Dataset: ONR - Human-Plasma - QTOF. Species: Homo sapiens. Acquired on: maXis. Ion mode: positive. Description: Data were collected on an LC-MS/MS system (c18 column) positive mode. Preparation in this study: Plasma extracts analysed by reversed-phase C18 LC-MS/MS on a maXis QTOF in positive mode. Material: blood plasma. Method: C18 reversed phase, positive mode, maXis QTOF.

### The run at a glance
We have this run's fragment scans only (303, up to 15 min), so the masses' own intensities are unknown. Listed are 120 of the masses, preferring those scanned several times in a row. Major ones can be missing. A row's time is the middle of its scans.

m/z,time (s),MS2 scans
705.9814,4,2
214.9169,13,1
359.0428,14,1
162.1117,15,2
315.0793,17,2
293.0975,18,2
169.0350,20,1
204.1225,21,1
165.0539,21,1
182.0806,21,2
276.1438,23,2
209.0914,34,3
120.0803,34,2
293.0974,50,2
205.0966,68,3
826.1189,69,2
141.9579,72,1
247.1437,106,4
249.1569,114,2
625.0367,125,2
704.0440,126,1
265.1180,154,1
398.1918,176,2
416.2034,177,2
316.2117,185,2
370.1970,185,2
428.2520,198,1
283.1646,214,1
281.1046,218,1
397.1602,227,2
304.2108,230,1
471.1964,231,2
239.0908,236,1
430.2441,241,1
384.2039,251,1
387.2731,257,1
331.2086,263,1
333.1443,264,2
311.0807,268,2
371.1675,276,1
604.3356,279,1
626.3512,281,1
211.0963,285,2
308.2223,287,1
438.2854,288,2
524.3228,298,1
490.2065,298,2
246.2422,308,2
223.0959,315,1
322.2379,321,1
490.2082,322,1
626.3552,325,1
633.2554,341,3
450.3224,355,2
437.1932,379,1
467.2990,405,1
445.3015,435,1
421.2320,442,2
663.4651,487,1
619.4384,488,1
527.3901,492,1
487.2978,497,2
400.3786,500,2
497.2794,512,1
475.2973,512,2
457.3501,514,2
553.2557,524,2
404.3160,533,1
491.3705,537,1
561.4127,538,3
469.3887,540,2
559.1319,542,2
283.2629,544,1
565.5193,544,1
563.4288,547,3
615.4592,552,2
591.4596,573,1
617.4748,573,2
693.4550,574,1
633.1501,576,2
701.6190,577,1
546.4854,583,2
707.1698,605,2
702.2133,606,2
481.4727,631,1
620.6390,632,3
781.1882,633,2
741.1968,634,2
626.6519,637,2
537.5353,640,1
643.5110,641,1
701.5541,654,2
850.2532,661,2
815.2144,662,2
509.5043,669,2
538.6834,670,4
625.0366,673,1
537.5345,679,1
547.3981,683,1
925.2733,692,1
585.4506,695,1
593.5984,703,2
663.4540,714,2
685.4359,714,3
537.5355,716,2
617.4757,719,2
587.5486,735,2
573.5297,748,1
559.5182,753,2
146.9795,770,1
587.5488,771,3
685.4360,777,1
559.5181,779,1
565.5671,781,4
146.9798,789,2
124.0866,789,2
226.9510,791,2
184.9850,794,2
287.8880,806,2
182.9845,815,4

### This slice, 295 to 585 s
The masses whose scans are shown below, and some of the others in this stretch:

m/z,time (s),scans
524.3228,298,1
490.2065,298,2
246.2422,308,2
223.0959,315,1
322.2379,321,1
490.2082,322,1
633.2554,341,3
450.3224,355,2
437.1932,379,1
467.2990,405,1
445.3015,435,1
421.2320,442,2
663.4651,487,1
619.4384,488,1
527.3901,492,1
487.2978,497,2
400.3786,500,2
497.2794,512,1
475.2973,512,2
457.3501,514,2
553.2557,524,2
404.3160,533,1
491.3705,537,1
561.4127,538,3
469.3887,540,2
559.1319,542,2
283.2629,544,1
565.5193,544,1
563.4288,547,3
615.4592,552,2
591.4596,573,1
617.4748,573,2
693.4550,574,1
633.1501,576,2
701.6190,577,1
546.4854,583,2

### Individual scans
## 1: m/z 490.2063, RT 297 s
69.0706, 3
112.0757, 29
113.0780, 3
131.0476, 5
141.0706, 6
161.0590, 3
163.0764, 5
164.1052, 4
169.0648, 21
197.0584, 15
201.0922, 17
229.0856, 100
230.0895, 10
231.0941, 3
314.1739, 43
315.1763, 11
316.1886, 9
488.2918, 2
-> Likely formula C25H31NO9 ([M+H]+, ion C25H32NO9+). Likely class: Organooxygen compounds.
Peak assignments:
112.0757 = C6H10NO+
131.0476 = C9H7O+
141.0706 = C11H9+
164.1052 = C10H14NO+
169.0648 = C12H9O+
197.0584 = C13H9O2+
229.0856 = C14H13O3+
314.1739 = C19H24NO3+
316.1886 = C19H26NO3+
Candidates for C25H31NO9 [M+H]+, with the chance of each:
COc1cc(C=CC=CC=CC(=O)N2CCCCC2)ccc1OC1OC(C(=O)O)C(O)C(O)C1O (in silico) 15%
none of these 85%

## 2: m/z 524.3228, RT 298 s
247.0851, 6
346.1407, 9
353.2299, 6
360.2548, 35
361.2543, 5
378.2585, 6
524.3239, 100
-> Tentative composition C28H46NO8+. This scan alone may not settle the call.

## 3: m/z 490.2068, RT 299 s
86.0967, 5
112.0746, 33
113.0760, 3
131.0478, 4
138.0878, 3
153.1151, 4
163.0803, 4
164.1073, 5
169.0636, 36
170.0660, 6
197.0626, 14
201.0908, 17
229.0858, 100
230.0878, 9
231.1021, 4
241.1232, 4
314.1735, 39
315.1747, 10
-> Likely formula C25H31NO9 ([M+H]+, ion C25H32NO9+). Likely class: Organooxygen compounds.
Peak assignments:
86.0967 = C5H12N+
112.0746 = C6H10NO+
164.1073 = C10H14NO+
169.0636 = C12H9O+
201.0908 = C13H13O2+
229.0858 = C14H13O3+
231.1021 = C14H15O3+
314.1735 = C19H24NO3+
Candidates for C25H31NO9 [M+H]+, with the chance of each:
COc1cc(C=CC=CC=CC(=O)N2CCCCC2)ccc1OC1OC(C(=O)O)C(O)C(O)C1O (in silico) 15%
none of these 85%

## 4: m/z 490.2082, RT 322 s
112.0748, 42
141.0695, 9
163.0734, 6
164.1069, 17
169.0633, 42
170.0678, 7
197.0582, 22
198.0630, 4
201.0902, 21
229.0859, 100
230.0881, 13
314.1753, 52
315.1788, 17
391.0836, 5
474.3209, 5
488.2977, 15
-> Likely formula C25H31NO9 ([M+H]+, ion C25H32NO9+). Likely class: Organooxygen compounds.
Peak assignments:
112.0748 = C6H10NO+
141.0695 = C11H9+
164.1069 = C10H14NO+
169.0633 = C12H9O+
197.0582 = C13H9O2+
201.0902 = C13H13O2+
229.0859 = C14H13O3+
314.1753 = C19H24NO3+
Candidates for C25H31NO9 [M+H]+, with the chance of each:
COc1cc(C=CC=CC=CC(=O)N2CCCCC2)ccc1OC1OC(C(=O)O)C(O)C(O)C1O (in silico) 15%
none of these 85%

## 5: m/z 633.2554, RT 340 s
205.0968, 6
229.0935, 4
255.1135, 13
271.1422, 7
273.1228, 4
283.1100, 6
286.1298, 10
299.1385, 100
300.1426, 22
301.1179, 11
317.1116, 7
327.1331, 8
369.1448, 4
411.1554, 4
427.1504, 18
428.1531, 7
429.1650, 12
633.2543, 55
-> Tentative composition C33H37N4O9+.
Peak assignments:
205.0968 = C11H13N2O2+
255.1135 = C15H15N2O2+
271.1422 = C16H19N2O2+
283.1100 = C21H15O+
286.1298 = C16H18N2O3+•
299.1385 = C17H19N2O3+
301.1179 = C16H17N2O4+
317.1116 = C16H17N2O5+
327.1331 = C18H19N2O4+
633.2543 = precursor

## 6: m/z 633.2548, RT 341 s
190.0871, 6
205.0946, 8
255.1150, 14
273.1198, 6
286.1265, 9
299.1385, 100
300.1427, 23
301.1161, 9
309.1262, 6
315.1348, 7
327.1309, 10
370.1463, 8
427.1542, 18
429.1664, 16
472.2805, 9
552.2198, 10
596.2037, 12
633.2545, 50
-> Tentative composition C33H37N4O9+.
Peak assignments:
255.1150 = C20H15+
286.1265 = C13H20NO6+
299.1385 = C17H19N2O3+
301.1161 = C16H17N2O4+
370.1463 = C17H24NO8+
427.1542 = C27H23O5+
552.2198 = C30H34NO9+
633.2545 = precursor

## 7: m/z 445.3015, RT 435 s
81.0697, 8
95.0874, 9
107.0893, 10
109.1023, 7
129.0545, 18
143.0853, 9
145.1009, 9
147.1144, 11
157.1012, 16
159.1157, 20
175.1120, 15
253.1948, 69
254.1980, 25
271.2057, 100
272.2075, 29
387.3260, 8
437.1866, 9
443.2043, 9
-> Small ions: 159.1157 C12H15+, 157.1012 C12H13+, 145.1009 C11H13+, 143.0853 C11H11+, 81.0697 C6H9+.

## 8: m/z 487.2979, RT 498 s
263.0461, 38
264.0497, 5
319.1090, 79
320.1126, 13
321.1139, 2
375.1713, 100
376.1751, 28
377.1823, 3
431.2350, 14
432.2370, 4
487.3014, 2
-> Tentatively CC(C)(C)c1cc2c(c(C(C)(C)C)c1)OP(=O)(O)Oc1c(cc(C(C)(C)C)cc1C(C)(C)C)C2 (C29H43O4P, [M+H]+). Likely class: Organic phosphoric acids and derivatives.
Peak assignments:
263.0461 = C13H12O4P+
319.1090 = C17H20O4P+
375.1713 = C21H28O4P+
431.2350 = C25H36O4P+
Candidates for C29H43O4P [M+H]+, with the chance of each:
CC(C)(C)c1cc2c(c(C(C)(C)C)c1)OP(=O)(O)Oc1c(cc(C(C)(C)C)cc1C(C)(C)C)C2 58%
none of these 42%

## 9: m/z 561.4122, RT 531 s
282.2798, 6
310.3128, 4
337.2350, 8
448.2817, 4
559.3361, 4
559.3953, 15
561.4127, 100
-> Tentative composition C34H57O6+. This scan alone may not settle the call.

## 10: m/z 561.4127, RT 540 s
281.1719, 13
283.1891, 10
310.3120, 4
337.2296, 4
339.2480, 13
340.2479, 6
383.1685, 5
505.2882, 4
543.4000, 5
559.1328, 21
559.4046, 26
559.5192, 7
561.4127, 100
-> Tentative composition C34H57O6+. This scan alone may not settle the call.

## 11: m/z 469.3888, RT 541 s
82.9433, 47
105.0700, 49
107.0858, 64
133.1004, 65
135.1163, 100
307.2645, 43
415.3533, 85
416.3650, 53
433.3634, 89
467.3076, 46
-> Tentative composition C28H53O5+. This scan alone may not settle the call.
Peak assignments:
105.0700 = C8H9+
107.0858 = C8H11+
133.1004 = C10H13+
135.1163 = C10H15+
415.3533 = C28H47O2+
416.3650 = C28H48O2+•
433.3634 = C28H49O3+
Candidates for C28H52O5 [M+H]+, with the chance of each:
CC(CCCC(C)(O)CCCC(C)C(=O)O)CCCC1(C)CCC2CC(O)C(C)C(C)C2O1 10%
none of these 90%

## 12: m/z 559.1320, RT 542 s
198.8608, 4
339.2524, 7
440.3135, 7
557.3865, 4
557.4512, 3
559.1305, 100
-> Likely siloxane background ion. This scan alone may not settle the call.

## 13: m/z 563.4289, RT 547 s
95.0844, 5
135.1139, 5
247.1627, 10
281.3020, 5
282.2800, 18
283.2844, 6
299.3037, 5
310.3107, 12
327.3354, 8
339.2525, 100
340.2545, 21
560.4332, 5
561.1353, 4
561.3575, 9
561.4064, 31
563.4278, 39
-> Likely formula C32H60O6 ([M+Na]+, ion C32H60NaO6+). This scan alone may not settle the call.
Peak assignments:
95.0844 = C7H11+
339.2525 = C20H35O4+
563.4278 = precursor

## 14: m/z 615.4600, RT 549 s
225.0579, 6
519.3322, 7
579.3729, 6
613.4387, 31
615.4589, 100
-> Tentative composition C36H64NaO6+. This scan alone may not settle the call.

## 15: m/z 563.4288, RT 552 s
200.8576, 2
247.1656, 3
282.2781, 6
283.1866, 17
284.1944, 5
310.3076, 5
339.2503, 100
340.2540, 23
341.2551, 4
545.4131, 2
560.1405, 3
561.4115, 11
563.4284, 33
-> Tentative composition C32H60NaO6+.
Peak assignments:
283.1866 = C14H28NaO4+
563.4284 = precursor

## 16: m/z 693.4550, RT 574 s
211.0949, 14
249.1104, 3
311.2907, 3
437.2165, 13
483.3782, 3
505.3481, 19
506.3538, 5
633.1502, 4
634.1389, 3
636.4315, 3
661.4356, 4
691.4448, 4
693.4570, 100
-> The ion is C37H66NaO10+. This scan alone may not settle the call.

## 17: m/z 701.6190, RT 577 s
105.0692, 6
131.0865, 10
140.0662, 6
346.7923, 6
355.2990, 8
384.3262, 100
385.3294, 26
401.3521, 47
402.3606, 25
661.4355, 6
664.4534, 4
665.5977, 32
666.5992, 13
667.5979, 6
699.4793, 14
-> Losses from the precursor: 2 H2O to 665.5977. Small ions: 105.0692 C8H9+.

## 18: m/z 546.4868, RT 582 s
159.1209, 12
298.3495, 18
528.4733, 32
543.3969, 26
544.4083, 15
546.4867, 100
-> Tentative composition C35H64NO3+. This scan alone may not settle the call.

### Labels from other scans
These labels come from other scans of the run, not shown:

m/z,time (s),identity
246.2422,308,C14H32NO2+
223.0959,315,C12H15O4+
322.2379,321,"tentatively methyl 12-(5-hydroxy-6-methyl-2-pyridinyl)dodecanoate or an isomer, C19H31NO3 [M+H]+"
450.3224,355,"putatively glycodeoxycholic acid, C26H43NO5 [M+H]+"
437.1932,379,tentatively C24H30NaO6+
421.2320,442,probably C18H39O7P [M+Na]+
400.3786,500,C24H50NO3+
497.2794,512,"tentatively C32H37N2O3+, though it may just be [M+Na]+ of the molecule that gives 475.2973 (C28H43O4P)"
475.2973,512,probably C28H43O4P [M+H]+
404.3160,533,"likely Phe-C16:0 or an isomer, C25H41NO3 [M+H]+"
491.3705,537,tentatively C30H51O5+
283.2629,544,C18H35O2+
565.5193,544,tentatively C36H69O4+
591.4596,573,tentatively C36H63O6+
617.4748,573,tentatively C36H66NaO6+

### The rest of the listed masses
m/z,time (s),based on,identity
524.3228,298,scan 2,tentatively C28H46NO8+
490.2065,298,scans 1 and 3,probably C25H31NO9 [M+H]+
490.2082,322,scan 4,probably C25H31NO9 [M+H]+
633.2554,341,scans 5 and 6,tentatively C33H37N4O9+
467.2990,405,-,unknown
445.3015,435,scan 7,unknown
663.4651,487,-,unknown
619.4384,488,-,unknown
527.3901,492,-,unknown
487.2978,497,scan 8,"tentatively CC(C)(C)c1cc2c(c(C(C)(C)C)c1)OP(=O)(O)Oc1c(cc(C(C)(C)C)cc1C(C)(C)C)C2, C29H43O4P [M+H]+, usually a lab contaminant"
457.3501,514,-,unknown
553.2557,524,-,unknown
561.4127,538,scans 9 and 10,tentatively C34H57O6+
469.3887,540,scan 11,tentatively C28H53O5+
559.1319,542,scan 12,probably a siloxane background ion
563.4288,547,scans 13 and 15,probably C32H60O6 [M+Na]+
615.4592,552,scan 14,tentatively C36H64NaO6+
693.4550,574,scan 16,probably C37H66NaO10+
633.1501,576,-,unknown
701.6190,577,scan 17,unknown
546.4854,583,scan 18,tentatively C35H64NO3+